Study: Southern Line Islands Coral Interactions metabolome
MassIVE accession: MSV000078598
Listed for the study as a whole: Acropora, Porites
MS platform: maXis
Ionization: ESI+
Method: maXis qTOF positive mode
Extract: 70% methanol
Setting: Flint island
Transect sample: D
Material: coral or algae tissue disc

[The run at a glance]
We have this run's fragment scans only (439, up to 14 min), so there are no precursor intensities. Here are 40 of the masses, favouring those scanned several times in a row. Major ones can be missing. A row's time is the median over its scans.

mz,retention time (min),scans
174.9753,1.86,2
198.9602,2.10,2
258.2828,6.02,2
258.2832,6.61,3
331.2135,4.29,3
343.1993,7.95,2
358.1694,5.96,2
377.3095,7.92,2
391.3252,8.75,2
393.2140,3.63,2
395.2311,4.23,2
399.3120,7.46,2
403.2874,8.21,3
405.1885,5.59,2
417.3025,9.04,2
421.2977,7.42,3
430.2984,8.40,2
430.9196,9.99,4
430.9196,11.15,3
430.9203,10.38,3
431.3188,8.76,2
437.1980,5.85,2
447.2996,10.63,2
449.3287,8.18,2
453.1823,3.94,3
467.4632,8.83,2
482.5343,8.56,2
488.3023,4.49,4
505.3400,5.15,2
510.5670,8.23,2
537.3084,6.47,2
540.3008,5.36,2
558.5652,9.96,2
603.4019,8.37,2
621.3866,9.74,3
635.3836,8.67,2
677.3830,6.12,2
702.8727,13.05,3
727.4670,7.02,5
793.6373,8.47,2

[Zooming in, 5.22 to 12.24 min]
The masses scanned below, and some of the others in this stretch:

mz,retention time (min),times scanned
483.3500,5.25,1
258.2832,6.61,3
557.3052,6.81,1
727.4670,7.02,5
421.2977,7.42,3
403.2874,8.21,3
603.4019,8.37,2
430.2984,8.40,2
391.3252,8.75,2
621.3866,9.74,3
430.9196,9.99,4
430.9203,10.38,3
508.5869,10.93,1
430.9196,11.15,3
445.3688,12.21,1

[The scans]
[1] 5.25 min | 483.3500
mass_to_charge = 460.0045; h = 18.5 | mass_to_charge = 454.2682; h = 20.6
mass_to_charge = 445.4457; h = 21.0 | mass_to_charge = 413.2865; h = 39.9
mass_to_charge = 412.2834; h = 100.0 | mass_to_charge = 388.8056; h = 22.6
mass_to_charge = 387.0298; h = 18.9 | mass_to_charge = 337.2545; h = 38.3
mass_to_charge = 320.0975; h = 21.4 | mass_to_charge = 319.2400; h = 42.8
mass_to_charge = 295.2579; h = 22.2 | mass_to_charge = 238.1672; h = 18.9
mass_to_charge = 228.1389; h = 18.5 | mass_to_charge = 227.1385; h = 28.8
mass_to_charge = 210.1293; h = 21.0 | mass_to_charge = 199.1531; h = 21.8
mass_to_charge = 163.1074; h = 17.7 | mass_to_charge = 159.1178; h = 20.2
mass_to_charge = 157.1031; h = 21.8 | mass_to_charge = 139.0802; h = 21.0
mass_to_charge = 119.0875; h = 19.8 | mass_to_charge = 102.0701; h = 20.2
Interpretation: [M+NH4]+ of C26H43NO6; a weak lead is glycocholic acid, CC(CCC(=O)NCC(=O)O)C1CCC2C3C(O)CC4CC(O)CCC4(C)C3CC(O)C12C or something close to it. This scan alone may not settle the call. Estimated probability 0.66.
Fragment ions: m/z 157.1031 C12H13+ | m/z 159.1178 C12H15+ | m/z 163.1074 C6H15N2O3+ | m/z 210.1293 C15H16N+ | m/z 227.1385 C11H19N2O3+ | m/z 228.1389 C15H18NO+ | m/z 412.2834 C26H38NO3+

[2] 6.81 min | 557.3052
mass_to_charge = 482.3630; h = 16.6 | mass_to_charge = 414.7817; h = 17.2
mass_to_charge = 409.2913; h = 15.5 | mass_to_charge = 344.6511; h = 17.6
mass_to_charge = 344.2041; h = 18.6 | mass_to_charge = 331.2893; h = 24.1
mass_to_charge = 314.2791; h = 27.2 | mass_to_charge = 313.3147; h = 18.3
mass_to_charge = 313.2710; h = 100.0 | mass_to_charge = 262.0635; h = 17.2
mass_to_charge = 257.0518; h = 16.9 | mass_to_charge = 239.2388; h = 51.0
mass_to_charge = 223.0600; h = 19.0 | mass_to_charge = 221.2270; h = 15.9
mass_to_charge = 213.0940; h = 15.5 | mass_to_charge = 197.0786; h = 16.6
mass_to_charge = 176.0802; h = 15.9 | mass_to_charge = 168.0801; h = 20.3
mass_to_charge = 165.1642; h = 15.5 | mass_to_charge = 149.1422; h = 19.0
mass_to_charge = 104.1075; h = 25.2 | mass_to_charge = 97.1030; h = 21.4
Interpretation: Ion formula probably C25H49O11S+. Another ion of the same compound would help confirm this.

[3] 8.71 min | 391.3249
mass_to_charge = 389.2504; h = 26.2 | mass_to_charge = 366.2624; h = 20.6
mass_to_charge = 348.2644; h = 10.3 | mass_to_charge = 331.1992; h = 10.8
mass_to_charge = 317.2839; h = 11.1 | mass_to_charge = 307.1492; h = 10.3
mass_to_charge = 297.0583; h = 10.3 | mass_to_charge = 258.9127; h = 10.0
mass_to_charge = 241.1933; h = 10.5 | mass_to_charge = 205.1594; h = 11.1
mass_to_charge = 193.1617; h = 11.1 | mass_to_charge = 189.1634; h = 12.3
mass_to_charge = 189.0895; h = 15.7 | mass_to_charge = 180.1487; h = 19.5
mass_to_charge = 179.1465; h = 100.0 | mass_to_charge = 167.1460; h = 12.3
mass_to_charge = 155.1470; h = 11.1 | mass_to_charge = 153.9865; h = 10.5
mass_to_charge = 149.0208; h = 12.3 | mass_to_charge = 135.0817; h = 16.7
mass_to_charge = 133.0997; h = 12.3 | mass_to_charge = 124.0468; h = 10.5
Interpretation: Ion formula probably C25H43O3+. This spectrum alone may not be enough to confirm it. Much of the strong signal is not assigned to this ion.

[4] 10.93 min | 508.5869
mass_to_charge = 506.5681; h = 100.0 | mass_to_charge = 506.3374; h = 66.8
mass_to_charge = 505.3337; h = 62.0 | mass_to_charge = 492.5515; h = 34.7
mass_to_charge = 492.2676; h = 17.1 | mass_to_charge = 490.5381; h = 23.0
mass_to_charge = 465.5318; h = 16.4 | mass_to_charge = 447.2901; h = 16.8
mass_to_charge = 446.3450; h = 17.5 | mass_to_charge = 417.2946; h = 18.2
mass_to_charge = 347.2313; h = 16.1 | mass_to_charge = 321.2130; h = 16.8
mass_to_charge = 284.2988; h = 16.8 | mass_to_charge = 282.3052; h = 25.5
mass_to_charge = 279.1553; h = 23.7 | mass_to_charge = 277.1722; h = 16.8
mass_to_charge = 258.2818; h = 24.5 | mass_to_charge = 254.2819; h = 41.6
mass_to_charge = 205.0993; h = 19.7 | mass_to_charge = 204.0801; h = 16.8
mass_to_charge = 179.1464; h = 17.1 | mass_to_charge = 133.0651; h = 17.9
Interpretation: Ion formula probably C35H74N+. This spectrum alone may not be enough to confirm it.

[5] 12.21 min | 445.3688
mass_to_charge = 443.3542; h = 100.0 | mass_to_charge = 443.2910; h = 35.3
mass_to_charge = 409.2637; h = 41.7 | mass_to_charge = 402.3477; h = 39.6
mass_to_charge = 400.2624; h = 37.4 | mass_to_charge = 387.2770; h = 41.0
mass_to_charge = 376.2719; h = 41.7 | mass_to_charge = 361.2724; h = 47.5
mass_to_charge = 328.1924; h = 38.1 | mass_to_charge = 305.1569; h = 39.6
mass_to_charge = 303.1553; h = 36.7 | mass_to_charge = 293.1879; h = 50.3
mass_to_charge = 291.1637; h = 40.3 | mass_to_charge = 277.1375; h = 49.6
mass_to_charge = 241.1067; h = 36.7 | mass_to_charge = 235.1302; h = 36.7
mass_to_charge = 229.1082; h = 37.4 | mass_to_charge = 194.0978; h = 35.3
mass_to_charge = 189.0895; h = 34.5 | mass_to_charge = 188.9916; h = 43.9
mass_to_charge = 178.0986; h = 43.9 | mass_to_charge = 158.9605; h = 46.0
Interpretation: Ion formula probably C29H49O3+. Much of the strong signal is not assigned to this ion.

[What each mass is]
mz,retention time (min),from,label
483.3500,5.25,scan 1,"tentatively glycocholic acid or an isomer, C26H43NO6 [M+NH4]+"
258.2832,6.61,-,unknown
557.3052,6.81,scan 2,tentatively C25H49O11S+
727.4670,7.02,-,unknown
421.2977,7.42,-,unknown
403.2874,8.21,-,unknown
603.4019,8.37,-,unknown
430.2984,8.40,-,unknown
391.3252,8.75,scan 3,tentatively C25H43O3+ (the spectrum may be mixed)
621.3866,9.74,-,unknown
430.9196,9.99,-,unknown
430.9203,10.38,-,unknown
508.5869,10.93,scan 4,tentatively C35H74N+
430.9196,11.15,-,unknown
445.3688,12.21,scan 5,tentatively C29H49O3+ (the spectrum may be mixed)